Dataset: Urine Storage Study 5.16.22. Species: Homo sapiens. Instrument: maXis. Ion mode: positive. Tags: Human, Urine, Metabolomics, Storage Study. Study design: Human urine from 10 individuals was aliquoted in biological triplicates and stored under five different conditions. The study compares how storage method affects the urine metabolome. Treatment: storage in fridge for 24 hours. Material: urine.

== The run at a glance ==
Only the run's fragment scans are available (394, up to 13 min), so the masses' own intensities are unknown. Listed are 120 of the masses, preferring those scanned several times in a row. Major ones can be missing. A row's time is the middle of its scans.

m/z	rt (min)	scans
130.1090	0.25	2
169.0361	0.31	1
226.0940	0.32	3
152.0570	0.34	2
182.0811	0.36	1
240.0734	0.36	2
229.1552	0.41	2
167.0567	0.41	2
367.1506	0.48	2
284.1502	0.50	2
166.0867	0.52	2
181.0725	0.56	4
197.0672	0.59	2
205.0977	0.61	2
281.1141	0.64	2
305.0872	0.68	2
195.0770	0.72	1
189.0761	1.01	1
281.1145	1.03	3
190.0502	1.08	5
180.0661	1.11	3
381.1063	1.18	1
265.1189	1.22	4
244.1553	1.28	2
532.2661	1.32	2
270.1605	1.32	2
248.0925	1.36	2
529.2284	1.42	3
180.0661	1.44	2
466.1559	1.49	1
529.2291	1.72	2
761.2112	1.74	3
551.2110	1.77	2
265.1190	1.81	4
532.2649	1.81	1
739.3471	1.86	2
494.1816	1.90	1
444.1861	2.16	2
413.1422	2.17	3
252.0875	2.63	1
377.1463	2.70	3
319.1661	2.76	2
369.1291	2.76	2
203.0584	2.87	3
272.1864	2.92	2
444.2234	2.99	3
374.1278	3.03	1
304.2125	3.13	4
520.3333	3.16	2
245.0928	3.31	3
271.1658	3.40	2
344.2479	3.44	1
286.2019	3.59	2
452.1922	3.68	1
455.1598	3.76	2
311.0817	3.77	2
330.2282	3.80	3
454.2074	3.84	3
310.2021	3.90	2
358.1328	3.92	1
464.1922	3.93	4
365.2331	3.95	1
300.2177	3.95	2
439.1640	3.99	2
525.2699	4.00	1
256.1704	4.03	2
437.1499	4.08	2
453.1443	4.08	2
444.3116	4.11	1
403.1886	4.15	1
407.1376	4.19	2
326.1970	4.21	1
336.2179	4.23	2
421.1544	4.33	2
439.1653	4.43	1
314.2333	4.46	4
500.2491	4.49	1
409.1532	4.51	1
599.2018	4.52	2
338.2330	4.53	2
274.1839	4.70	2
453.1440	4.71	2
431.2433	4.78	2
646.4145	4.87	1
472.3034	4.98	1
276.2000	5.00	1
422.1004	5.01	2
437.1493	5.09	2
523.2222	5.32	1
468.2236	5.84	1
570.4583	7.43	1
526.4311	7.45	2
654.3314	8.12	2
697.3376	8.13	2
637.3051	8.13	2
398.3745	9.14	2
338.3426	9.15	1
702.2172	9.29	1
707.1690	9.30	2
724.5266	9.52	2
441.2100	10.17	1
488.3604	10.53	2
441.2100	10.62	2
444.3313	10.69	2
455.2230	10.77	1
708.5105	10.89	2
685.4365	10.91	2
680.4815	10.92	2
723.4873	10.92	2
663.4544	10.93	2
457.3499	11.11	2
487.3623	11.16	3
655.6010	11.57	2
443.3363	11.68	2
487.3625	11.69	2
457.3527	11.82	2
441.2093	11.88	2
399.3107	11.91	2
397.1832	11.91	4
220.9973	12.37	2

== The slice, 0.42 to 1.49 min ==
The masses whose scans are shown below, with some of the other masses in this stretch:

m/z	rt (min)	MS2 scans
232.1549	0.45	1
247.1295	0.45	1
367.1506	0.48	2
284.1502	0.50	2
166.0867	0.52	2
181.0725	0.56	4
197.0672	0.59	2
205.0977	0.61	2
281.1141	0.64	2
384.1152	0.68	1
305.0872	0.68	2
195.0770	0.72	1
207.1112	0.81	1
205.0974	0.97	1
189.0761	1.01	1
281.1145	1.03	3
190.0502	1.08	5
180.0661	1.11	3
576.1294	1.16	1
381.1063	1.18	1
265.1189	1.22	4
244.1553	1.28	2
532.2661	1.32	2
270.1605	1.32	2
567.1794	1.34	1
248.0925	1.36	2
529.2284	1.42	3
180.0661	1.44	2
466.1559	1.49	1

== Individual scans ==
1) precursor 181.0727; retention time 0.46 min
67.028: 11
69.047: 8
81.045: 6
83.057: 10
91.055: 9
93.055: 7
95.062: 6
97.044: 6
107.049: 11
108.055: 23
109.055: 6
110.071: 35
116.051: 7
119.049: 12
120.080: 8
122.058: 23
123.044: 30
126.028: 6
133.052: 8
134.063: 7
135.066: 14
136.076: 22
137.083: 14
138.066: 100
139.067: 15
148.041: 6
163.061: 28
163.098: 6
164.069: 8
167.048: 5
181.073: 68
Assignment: [M+H]+ of C7H8N4O2; best candidate, uncertain: Theobromine, Cn1cnc2c1c(=O)[nH]c(=O)n2C. This scan alone may not settle the call.
Ranked candidates for C7H8N4O2 [M+H]+: Theobromine, Cn1cnc2c1c(=O)[nH]c(=O)n2C: 52% | something else: 48%
Fragment ions: m/z 67.028 C3H3N2+ | m/z 81.045 C4H5N2+ | m/z 108.055 C5H6N3+ loss of C2H3NO2 | m/z 110.071 C5H8N3+ loss of C2HNO2 | m/z 119.049 C6H5N3+• | m/z 122.058 C5H6N4+• | m/z 135.066 C6H7N4+ loss of CH2O2 | m/z 137.083 C6H9N4+ loss of CO2 | m/z 138.066 C6H8N3O+ loss of HNCO | m/z 181.073 C7H9N4O2+ (precursor)

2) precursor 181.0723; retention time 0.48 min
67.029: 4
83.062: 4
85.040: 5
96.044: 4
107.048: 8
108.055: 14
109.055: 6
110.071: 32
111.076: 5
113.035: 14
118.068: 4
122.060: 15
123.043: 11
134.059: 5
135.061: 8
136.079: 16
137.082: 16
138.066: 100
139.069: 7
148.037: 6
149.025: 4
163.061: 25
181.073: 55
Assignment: Likely Theobromine, Cn1cnc2c1c(=O)[nH]c(=O)n2C (C7H8N4O2, [M+H]+).
Ranked candidates for C7H8N4O2 [M+H]+: Theobromine, Cn1cnc2c1c(=O)[nH]c(=O)n2C: 87% | something else: 13%
Fragment ions: m/z 67.029 C3H3N2+ | m/z 85.040 C3H5N2O+ loss of C4H4N2O | m/z 96.044 C5H6NO+ loss of C2H3N3O | m/z 110.071 C5H8N3+ loss of C2HNO2 | m/z 113.035 C4H5N2O2+ loss of C3H4N2 | m/z 137.082 C6H9N4+ loss of CO2 | m/z 138.066 C6H8N3O+ loss of HNCO | m/z 163.061 C7H7N4O+ loss of H2O | m/z 181.073 C7H9N4O2+ (precursor)

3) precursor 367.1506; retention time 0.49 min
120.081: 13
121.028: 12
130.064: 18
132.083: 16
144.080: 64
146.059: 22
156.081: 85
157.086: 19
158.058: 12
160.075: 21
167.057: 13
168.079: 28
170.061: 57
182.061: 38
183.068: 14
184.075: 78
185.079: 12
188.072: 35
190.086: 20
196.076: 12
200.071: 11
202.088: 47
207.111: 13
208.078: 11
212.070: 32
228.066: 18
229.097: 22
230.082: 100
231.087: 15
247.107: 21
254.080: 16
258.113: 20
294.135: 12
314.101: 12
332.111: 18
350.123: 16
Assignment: Fragments with one fitting formula: 167.057 C6H7N4O2+, 156.081 C11H10N+, 120.081 C8H10N+.

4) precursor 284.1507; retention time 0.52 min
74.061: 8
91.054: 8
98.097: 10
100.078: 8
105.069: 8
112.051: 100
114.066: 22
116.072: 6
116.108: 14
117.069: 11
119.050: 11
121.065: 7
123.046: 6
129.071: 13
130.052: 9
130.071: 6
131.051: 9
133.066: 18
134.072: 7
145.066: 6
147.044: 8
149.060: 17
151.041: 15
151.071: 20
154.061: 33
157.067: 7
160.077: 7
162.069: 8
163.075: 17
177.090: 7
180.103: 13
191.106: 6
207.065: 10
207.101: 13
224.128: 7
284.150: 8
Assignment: Fragments with one fitting formula: 121.065 C8H9O+, 116.108 C6H14NO+, 112.051 C4H6N3O+, 98.097 C6H12N+, 91.054 C7H7+.

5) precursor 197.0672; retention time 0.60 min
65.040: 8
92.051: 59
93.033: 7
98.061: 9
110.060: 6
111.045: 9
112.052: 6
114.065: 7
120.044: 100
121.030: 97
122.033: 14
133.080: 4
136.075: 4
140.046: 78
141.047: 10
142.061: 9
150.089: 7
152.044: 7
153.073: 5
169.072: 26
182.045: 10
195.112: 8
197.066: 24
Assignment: Best ion formula, uncertain: C7H9N4O3+. This scan alone may not settle the call.
Ranked candidates for C7H8N4O3 [M+H]+: 1,7-dimethyluric acid, Cn1c(=O)[nH]c2[nH]c(=O)n(C)c2c1=O: 11% | 1,3-dimethyluric acid, Cn1c(=O)c2[nH]c(=O)[nH]c2n(C)c1=O: 5% | 1,9-dimethyluric acid, Cn1c(=O)[nH]c2c([nH]c(=O)n2C)c1=O: 4% | 6,8-dihydroxy-3,7-dimethylpurin-2-one, Cn1c(=O)[nH]c(=O)c2c1[nH]c(=O)n2C: 3% | something else: 77%
Fragment ions: m/z 92.051 C6H6N+ | m/z 110.060 C6H8NO+ loss of CHN3O2 | m/z 120.044 C5H4N4+• | m/z 140.046 C5H6N3O2+ loss of C2H3NO | m/z 142.061 C5H8N3O2+ loss of C2HNO | m/z 169.072 C6H9N4O2+ loss of CO | m/z 197.066 C7H9N4O3+ (precursor)

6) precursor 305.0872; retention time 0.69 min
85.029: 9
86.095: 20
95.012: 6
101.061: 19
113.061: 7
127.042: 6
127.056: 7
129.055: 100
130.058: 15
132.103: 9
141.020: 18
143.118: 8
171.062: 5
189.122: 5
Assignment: Precursor loses C6H8O6 to 129.055. Fragments with one fitting formula: 129.055 C6H9O3+, 85.029 C4H5O2+.

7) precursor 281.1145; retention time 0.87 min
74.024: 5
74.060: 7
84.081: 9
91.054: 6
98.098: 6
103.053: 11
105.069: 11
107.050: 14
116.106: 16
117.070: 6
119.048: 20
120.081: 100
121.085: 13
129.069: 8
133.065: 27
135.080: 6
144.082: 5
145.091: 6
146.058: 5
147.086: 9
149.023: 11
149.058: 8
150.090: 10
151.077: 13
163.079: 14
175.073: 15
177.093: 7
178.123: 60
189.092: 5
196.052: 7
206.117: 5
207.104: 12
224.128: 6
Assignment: C13H17N2O5+; most likely C13H16N2O5 as [M+H]+. No structure assigned. This scan alone may not settle the call.
Fragment ions: m/z 74.024 C2H4NO2+ | m/z 74.060 C3H8NO+ | m/z 84.081 C5H10N+ | m/z 91.054 C7H7+ | m/z 98.098 C6H12N+ | m/z 105.069 C8H9+ | m/z 107.050 C7H7O+ | m/z 117.070 C9H9+ | m/z 119.048 C8H7O+ | m/z 120.081 C8H10N+ | m/z 133.065 C9H9O+ | m/z 135.080 C9H11O+ | m/z 144.082 C10H10N+ | m/z 149.023 C8H5O3+ | m/z 178.123 C11H16NO+ | m/z 189.092 C12H13O2+ loss of CH4N2O3

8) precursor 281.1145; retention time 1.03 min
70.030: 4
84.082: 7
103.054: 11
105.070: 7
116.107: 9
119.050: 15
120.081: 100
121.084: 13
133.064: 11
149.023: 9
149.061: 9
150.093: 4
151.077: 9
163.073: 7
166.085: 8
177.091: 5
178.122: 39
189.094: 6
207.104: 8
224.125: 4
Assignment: C13H17N2O5+; most likely C13H16N2O5 as [M+H]+. No structure assigned. This scan alone may not settle the call.
Fragment ions: m/z 70.030 C3H4NO+ | m/z 84.082 C5H10N+ | m/z 103.054 C8H7+ | m/z 105.070 C8H9+ | m/z 119.050 C8H7O+ | m/z 120.081 C8H10N+ | m/z 149.023 C8H5O3+ | m/z 177.091 C11H13O2+ | m/z 178.122 C11H16NO+

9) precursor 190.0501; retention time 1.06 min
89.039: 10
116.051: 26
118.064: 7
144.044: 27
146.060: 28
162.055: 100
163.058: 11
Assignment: Likely Kynurenic acid, O=C(O)c1cc(=O)c2ccccc2[nH]1 (C10H7NO3, [M+H]+).
Ranked candidates for C10H7NO3 [M+H]+: Kynurenic acid, O=C(O)c1cc(=O)c2ccccc2[nH]1: 77% | 8-hydroxy-2-quinolinecarboxylic acid, O=C(O)c1ccc2cccc(O)c2n1: 5% | something else: 18%
Fragment ions: m/z 89.039 C7H5+ | m/z 144.044 C9H6NO+ loss of CH2O2 | m/z 146.060 C9H8NO+ loss of CO2 | m/z 162.055 C9H8NO2+ loss of CO

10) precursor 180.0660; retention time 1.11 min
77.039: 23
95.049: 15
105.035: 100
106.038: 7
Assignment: Best ion formula, uncertain: C9H10NO3+. This ion alone may not settle the call.
Fragment ions: m/z 77.039 C6H5+ | m/z 95.049 C6H7O+ loss of C3H3NO2 | m/z 105.035 C7H5O+ loss of C2H5NO2

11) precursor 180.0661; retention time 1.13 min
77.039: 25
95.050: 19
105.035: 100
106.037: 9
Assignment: Best ion formula, uncertain: C9H10NO3+. This ion alone may not settle the call.
Fragment ions: m/z 77.039 C6H5+ | m/z 95.050 C6H7O+ loss of C3H3NO2 | m/z 105.035 C7H5O+ loss of C2H5NO2

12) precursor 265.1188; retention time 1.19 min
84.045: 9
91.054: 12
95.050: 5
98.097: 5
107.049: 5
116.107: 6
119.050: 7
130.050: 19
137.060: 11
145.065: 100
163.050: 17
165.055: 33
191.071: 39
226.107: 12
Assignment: C13H17N2O4+; most likely C13H16N2O4 as [M+H]+. No structure assigned.
Fragment ions: m/z 84.045 C4H6NO+ | m/z 91.054 C7H7+ | m/z 95.050 C6H7O+ | m/z 98.097 C6H12N+ | m/z 107.049 C7H7O+ | m/z 119.050 C8H7O+ | m/z 130.050 C5H8NO3+ | m/z 137.060 C8H9O2+ | m/z 145.065 C10H9O+ | m/z 163.050 C8H7N2O2+ | m/z 165.055 C9H9O3+ | m/z 191.071 C11H11O3+ loss of C2H6N2O | m/z 226.107 C11H16NO4+ loss of C2HN

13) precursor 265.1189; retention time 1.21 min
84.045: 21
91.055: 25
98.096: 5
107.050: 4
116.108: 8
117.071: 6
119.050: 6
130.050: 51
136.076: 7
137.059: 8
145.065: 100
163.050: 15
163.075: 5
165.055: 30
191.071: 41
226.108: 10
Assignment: C13H17N2O4+; most likely C13H16N2O4 as [M+H]+. No structure assigned.
Fragment ions: m/z 84.045 C4H6NO+ | m/z 91.055 C7H7+ | m/z 98.096 C6H12N+ | m/z 107.050 C7H7O+ | m/z 117.071 C9H9+ | m/z 119.050 C8H7O+ | m/z 130.050 C5H8NO3+ | m/z 136.076 C8H10NO+ | m/z 137.059 C8H9O2+ | m/z 145.065 C10H9O+ | m/z 163.050 C8H7N2O2+ | m/z 163.075 C10H11O2+ | m/z 165.055 C9H9O3+ | m/z 191.071 C11H11O3+ loss of C2H6N2O | m/z 226.108 C11H16NO4+ loss of C2HN

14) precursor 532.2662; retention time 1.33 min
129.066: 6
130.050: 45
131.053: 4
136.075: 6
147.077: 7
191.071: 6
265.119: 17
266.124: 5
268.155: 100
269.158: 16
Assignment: Formula candidates: C27H38N3O8+, score 0.42. Fragments with one fitting formula: 147.077 C5H11N2O3+, 130.050 C5H8NO3+, 129.066 C5H9N2O2+.

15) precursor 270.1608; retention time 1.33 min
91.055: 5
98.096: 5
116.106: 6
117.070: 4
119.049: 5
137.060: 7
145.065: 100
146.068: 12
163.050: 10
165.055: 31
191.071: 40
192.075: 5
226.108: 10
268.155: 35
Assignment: Fragments with one fitting formula: 98.096 C6H12N+.

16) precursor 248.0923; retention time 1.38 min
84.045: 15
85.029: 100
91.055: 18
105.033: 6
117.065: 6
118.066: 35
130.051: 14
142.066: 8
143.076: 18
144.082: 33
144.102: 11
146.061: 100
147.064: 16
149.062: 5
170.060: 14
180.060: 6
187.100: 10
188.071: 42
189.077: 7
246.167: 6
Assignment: C13H14NO4+; most likely C13H13NO4 as [M+H]+. No structure assigned.
Fragment ions: m/z 84.045 C4H6NO+ | m/z 85.029 C4H5O2+ | m/z 91.055 C7H7+ | m/z 105.033 C7H5O+ | m/z 118.066 C8H8N+ | m/z 130.051 C5H8NO3+ | m/z 142.066 C10H8N+ | m/z 144.082 C10H10N+ | m/z 146.061 C9H8NO+ | m/z 170.060 C11H8NO+ loss of C2H6O3 | m/z 188.071 C11H10NO2+ loss of C2H4O2

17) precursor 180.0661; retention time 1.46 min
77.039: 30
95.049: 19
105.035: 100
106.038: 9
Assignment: Best ion formula, uncertain: C9H10NO3+. The call may need more than this one scan.
Fragment ions: m/z 77.039 C6H5+ | m/z 95.049 C6H7O+ loss of C3H3NO2 | m/z 105.035 C7H5O+ loss of C2H5NO2

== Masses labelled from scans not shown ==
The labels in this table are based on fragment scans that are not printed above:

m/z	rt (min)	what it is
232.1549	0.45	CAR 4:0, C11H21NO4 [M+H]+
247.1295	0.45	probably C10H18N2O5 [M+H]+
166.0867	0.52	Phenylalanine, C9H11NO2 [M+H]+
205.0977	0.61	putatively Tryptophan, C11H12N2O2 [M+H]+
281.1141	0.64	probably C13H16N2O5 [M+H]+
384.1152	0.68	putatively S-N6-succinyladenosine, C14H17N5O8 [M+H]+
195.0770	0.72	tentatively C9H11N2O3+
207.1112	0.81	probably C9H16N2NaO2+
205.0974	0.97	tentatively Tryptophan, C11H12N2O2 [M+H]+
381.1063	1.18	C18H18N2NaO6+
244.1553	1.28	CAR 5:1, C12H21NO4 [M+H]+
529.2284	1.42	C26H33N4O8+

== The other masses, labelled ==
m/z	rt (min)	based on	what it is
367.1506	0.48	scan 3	unknown
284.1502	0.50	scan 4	unknown
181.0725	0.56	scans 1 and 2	likely Theobromine, C7H8N4O2 [M+H]+
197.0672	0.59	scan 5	tentatively C7H9N4O3+
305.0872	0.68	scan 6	unknown
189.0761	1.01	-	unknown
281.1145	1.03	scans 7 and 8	probably C13H16N2O5 [M+H]+
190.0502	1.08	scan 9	likely Kynurenic acid, C10H7NO3 [M+H]+
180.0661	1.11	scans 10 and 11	tentatively C9H10NO3+
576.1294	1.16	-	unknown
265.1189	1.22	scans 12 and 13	probably C13H16N2O4 [M+H]+
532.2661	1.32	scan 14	unknown
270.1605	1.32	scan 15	unknown
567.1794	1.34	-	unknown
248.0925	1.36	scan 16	probably C13H13NO4 [M+H]+
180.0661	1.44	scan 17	tentatively C9H10NO3+
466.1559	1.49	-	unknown